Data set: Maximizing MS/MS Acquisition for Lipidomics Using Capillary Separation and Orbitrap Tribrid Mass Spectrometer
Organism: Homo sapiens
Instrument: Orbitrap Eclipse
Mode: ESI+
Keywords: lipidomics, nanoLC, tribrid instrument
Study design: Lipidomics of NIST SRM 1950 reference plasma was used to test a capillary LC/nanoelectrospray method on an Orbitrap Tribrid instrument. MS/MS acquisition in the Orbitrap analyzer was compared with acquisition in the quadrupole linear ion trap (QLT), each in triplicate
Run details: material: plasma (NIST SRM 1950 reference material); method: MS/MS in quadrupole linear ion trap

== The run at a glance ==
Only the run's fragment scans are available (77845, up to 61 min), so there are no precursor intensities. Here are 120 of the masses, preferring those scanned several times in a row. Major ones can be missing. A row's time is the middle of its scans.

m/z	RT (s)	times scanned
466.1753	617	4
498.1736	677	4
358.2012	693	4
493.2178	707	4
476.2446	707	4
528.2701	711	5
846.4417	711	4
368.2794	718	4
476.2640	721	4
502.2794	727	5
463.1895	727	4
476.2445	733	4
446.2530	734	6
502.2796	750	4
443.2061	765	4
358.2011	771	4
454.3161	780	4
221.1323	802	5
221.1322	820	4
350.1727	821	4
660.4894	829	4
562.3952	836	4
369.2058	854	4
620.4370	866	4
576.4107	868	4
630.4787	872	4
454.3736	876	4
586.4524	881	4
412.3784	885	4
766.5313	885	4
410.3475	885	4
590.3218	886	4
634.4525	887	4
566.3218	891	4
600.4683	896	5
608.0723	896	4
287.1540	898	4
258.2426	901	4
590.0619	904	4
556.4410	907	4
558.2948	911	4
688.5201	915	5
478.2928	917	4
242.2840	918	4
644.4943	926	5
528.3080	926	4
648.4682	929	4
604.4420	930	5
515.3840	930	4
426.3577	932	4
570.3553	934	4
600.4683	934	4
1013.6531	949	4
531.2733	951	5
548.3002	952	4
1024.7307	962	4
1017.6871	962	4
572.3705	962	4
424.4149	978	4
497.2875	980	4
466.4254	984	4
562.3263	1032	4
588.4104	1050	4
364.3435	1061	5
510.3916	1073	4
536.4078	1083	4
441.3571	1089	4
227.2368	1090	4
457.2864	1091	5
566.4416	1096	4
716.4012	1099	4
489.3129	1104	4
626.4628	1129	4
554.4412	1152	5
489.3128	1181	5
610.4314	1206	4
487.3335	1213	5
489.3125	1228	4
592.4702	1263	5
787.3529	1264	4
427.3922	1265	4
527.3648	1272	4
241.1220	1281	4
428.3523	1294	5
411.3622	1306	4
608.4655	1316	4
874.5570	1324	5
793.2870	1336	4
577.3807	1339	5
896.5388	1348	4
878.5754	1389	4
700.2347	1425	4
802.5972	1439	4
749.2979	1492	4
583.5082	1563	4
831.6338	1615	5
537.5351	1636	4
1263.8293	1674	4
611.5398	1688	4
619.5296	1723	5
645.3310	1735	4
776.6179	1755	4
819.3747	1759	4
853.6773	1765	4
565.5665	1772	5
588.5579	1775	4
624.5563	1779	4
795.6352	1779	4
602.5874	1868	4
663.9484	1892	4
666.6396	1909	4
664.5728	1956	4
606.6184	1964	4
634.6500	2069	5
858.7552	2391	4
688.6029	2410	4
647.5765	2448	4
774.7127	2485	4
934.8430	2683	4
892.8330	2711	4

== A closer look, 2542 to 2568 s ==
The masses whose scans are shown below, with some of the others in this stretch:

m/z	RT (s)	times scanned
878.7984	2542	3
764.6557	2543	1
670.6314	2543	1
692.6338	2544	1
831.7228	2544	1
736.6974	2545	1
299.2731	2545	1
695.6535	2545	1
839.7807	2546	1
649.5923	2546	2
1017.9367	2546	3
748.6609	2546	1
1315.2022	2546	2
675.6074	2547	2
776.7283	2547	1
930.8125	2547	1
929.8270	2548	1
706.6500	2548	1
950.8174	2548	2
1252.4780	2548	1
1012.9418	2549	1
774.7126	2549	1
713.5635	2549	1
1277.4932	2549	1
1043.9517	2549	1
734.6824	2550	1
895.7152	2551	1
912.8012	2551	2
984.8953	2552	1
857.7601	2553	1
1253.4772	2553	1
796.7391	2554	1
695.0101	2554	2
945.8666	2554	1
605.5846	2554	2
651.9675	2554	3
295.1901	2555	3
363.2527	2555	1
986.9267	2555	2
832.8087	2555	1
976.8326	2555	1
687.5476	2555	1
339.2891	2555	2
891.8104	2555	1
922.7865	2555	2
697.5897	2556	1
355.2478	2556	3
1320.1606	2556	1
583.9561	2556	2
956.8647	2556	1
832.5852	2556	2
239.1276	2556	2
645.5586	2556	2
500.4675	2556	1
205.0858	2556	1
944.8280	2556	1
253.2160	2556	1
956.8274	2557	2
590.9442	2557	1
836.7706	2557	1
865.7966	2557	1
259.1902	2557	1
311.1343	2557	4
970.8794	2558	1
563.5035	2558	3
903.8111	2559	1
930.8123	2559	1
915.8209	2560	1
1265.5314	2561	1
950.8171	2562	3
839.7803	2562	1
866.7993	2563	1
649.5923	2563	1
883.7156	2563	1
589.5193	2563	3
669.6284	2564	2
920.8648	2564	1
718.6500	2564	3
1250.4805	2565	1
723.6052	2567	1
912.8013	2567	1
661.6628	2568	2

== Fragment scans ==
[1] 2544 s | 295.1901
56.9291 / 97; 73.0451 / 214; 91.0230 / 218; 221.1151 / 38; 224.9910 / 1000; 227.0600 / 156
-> Reads as siloxane background ion. A better scan would help confirm this. Estimated probability 0.93.

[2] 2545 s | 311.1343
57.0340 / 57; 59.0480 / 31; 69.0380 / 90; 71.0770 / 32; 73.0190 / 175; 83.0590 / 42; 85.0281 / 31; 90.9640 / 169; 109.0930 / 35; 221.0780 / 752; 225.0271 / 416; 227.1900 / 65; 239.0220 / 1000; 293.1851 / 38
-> Reads as siloxane background ion. A better scan would help confirm this. Estimated probability 0.93.

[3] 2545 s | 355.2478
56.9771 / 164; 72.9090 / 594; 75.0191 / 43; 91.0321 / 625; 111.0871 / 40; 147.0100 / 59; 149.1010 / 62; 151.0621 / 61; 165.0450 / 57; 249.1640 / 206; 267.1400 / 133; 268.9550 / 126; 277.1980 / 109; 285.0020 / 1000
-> Reads as siloxane background ion. A better scan would help confirm this. Estimated probability 0.93.

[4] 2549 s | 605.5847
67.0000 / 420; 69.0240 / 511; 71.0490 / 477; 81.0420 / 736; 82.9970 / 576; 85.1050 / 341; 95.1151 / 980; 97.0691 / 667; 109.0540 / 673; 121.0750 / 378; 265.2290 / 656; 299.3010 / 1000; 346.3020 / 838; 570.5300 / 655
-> Unknown.

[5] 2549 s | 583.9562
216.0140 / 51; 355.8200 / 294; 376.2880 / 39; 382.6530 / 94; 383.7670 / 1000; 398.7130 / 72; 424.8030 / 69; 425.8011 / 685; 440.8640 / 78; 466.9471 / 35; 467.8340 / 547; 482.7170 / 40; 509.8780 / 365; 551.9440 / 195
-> Reads as inorganic or metal-containing ion. Estimated probability 0.65.

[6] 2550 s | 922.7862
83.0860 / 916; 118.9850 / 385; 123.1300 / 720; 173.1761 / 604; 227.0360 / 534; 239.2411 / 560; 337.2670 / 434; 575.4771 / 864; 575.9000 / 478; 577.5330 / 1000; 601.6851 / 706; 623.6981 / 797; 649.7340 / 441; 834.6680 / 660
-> Ion formula C59H104NO6+; adduct and structure open.

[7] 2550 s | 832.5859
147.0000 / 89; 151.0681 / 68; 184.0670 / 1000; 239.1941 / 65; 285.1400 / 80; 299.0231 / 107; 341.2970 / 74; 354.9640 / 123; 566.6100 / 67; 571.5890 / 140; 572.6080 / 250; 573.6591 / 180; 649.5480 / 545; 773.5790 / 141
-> Best ion formula, uncertain: C48H83NO8P+.

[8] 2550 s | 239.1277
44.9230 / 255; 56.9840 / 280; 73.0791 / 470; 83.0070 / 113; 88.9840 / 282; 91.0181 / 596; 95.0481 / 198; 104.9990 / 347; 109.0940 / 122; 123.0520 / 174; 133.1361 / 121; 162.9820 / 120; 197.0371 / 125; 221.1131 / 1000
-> Best ion formula, uncertain: C13H19O4+.

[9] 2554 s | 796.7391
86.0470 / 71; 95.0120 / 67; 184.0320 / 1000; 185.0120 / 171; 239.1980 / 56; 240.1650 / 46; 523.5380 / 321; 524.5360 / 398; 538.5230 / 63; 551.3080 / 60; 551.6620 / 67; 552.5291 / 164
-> Best ion formula, uncertain: C49H98NO6+.

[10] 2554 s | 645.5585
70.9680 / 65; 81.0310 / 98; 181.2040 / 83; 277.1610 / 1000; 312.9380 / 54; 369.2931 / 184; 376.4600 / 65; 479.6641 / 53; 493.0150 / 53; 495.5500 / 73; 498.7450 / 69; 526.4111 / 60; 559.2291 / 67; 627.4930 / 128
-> Best ion formula, uncertain: C43H74NaO2+. This ion alone may not settle the call.

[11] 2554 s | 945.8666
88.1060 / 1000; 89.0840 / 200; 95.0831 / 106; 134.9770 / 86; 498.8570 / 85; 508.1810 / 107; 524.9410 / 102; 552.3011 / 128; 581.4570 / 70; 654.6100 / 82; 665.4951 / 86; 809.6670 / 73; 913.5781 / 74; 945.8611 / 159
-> Best ion formula, uncertain: C60H114NO6+. The selected precursor is its M+1 isotope peak.

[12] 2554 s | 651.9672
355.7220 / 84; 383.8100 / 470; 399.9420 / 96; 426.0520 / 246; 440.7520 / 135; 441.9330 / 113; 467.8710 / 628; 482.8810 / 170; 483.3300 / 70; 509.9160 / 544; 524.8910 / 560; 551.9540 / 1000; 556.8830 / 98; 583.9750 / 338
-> Reads as inorganic or metal-containing ion. Estimated probability 0.65.

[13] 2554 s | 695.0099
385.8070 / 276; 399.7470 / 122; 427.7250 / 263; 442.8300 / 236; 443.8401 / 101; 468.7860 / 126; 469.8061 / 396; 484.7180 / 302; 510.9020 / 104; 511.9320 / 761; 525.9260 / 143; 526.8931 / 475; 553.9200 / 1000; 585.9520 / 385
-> Reads as inorganic or metal-containing ion. Estimated probability 0.65.

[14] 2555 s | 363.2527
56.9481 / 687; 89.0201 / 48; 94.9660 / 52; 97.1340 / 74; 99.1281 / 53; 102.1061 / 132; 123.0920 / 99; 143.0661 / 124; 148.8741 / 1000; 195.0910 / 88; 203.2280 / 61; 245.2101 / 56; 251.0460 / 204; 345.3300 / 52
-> Best ion formula, uncertain: C22H35O4+. Much of the strong signal is not assigned to this ion.

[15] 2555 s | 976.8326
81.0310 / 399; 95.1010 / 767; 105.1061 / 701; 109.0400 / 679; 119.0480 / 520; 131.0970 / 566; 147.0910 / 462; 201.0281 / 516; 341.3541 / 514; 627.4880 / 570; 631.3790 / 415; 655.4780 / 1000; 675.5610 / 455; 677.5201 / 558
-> Best ion formula, uncertain: C63H110NO6+. Much of the strong signal is not assigned to this ion.

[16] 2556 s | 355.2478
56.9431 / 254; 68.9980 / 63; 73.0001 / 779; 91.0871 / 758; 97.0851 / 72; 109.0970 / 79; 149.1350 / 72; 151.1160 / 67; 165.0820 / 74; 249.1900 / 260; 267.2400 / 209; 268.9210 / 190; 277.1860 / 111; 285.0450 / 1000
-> Reads as siloxane background ion. A better scan would help confirm this. Estimated probability 0.93.

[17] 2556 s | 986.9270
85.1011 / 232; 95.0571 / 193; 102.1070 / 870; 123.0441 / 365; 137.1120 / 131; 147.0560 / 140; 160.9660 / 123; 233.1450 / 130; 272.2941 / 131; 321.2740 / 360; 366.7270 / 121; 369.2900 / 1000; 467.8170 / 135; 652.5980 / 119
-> No annotation.

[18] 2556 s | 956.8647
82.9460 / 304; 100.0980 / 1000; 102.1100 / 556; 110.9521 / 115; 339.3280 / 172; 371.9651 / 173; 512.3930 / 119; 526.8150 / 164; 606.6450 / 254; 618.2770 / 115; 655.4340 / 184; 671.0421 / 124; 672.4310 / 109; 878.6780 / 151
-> Best ion formula, uncertain: C61H114NO6+.

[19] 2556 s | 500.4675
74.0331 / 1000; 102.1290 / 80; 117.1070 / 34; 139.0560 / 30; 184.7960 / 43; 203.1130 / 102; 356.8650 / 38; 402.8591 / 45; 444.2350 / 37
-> Best ion formula, uncertain: C30H62NO4+. Much of the strong signal is not assigned to this ion.

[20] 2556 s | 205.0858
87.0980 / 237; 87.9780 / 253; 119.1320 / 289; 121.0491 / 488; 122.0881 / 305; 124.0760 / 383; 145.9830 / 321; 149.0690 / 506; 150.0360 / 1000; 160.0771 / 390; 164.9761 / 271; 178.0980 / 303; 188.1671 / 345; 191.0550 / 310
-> No confident match or formula.

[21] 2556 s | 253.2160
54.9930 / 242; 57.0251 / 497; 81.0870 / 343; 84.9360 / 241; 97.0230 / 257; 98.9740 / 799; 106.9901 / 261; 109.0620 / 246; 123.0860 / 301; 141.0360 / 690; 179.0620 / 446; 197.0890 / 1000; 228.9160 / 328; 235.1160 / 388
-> No confident match or formula.

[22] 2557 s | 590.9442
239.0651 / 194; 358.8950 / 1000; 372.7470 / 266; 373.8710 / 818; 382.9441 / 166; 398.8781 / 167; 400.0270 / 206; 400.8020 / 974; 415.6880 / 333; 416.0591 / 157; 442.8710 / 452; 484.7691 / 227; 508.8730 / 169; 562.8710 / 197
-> Reads as inorganic or metal-containing ion. Estimated probability 0.65.

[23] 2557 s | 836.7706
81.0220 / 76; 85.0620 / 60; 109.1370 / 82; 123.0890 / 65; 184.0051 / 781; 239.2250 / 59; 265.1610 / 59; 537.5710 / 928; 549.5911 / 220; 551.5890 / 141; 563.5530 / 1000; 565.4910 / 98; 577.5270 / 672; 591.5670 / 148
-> Best ion formula, uncertain: C52H102NO6+.

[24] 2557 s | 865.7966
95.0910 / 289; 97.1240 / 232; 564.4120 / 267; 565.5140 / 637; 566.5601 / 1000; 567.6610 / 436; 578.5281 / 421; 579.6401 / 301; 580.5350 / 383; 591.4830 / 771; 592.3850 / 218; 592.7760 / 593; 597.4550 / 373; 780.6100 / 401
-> Best ion formula, uncertain: C53H105N2O6+. This ion alone may not settle the call.

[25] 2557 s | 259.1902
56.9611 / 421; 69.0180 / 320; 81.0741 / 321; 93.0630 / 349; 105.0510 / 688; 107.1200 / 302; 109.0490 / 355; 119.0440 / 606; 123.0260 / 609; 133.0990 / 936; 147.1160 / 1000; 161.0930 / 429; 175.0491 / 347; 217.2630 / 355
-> Best ion formula, uncertain: C14H27O4+. Much of the strong signal is not assigned to this ion.

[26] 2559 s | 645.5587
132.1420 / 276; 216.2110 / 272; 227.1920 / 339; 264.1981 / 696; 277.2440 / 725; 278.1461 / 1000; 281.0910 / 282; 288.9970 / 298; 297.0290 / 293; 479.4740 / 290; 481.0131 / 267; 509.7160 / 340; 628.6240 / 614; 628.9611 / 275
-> Best ion formula, uncertain: C43H74NaO2+. This ion alone may not settle the call. Much of the strong signal is not assigned to this ion.

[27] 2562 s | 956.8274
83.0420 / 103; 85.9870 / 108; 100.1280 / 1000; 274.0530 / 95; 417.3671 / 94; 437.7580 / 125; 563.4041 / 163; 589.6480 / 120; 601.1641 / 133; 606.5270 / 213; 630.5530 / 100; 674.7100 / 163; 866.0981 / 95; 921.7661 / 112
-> Best ion formula, uncertain: C60H110NO7+.

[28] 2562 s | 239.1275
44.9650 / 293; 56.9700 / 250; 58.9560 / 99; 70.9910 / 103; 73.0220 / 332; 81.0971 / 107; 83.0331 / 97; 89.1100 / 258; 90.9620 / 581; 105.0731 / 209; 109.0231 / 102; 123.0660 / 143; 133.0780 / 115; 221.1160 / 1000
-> Best ion formula, uncertain: C13H19O4+.

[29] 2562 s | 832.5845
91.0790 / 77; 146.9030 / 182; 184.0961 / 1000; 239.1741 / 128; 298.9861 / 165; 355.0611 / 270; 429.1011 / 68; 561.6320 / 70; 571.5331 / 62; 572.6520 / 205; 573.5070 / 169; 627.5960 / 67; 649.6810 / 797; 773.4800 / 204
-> A weak lead: PC 40:7, C48H82NO8P, [M+H]+.

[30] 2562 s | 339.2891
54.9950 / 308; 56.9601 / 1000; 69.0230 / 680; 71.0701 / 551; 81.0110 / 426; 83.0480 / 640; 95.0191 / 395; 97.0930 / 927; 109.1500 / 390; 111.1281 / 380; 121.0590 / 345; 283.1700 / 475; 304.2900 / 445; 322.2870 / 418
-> Best ion formula, uncertain: C21H39O3+. Much of the strong signal is not assigned to this ion.

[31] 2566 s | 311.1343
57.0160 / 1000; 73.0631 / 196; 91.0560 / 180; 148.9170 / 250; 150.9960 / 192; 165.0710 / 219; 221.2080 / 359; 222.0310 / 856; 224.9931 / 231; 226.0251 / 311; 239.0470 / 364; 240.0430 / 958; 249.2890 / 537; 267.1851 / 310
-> Reads as siloxane background ion. A better scan would help confirm this. Estimated probability 0.93.

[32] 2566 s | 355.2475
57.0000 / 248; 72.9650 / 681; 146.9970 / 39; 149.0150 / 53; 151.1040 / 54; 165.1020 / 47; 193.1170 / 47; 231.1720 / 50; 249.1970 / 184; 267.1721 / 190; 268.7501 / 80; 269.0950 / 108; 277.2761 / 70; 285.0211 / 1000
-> Best ion formula, uncertain: C20H35O5+. This ion alone may not settle the call. Much of the strong signal is not assigned to this ion.

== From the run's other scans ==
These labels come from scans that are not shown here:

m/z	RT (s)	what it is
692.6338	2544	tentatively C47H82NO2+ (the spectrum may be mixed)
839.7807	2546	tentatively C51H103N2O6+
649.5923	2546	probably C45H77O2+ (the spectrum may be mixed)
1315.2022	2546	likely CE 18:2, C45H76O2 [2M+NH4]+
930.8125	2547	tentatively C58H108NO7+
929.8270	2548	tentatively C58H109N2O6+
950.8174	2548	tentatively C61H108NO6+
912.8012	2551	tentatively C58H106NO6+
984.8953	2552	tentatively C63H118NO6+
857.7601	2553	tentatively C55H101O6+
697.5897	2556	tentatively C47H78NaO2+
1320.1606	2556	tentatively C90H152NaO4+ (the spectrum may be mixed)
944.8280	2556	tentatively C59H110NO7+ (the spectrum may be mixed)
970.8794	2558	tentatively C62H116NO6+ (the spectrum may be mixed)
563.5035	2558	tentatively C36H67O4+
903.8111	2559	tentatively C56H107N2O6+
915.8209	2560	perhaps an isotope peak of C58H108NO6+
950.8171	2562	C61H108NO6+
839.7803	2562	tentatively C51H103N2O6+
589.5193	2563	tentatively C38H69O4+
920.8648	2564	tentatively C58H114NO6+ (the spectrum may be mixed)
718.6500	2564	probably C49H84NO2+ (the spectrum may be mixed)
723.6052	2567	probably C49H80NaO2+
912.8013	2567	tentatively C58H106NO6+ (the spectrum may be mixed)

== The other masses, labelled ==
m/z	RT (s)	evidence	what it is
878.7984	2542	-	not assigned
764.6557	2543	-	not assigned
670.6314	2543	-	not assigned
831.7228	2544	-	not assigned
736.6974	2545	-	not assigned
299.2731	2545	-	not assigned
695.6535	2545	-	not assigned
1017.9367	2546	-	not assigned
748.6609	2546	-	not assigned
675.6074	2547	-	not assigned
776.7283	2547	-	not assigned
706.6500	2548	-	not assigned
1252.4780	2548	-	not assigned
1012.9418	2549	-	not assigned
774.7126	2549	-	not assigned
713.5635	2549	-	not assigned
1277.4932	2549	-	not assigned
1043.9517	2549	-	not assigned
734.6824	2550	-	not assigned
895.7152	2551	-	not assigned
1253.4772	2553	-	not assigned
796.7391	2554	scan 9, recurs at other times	tentatively C49H98NO6+ (perhaps background, or a peak's tail)
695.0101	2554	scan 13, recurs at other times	probably an inorganic or metal-containing ion (perhaps background, or a peak's tail)
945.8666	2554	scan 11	perhaps an isotope peak of C60H114NO6+
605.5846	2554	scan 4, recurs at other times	not assigned (perhaps background, or a peak's tail)
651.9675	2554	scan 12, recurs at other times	probably an inorganic or metal-containing ion (perhaps background, or a peak's tail)
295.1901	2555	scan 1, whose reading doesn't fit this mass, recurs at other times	not assigned (perhaps background, or a peak's tail)
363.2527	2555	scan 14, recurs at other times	tentatively C22H35O4+ (the spectrum may be mixed) (perhaps background, or a peak's tail)
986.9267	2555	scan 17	not assigned
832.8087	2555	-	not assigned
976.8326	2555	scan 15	tentatively C63H110NO6+ (the spectrum may be mixed)
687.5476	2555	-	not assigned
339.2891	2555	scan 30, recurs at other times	tentatively C21H39O3+ (the spectrum may be mixed) (perhaps background, or a peak's tail)
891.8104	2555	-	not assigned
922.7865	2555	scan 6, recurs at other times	probably C59H104NO6+ (perhaps background, or a peak's tail)
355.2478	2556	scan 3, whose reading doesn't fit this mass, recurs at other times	not assigned (perhaps background, or a peak's tail)
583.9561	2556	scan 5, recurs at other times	probably an inorganic or metal-containing ion (perhaps background, or a peak's tail)
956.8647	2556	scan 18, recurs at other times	tentatively C61H114NO6+ (perhaps background, or a peak's tail)
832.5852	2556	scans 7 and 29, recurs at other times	tentatively PC 40:7, C48H82NO8P [M+H]+ (perhaps background, or a peak's tail)
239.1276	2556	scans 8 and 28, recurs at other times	tentatively C13H19O4+ (perhaps background, or a peak's tail)
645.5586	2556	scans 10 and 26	tentatively C43H74NaO2+
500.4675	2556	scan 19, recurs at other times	tentatively C30H62NO4+ (the spectrum may be mixed) (perhaps background, or a peak's tail)
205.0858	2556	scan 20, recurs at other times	not assigned (perhaps background, or a peak's tail)
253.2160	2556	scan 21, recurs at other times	not assigned (perhaps background, or a peak's tail)
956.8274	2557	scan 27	tentatively C60H110NO7+
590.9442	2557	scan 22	probably an inorganic or metal-containing ion
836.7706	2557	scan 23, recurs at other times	tentatively C52H102NO6+ (perhaps background, or a peak's tail)
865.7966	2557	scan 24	tentatively C53H105N2O6+
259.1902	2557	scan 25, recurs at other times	tentatively C14H27O4+ (the spectrum may be mixed) (perhaps background, or a peak's tail)
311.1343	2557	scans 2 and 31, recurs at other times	probably a siloxane background ion (perhaps background, or a peak's tail)
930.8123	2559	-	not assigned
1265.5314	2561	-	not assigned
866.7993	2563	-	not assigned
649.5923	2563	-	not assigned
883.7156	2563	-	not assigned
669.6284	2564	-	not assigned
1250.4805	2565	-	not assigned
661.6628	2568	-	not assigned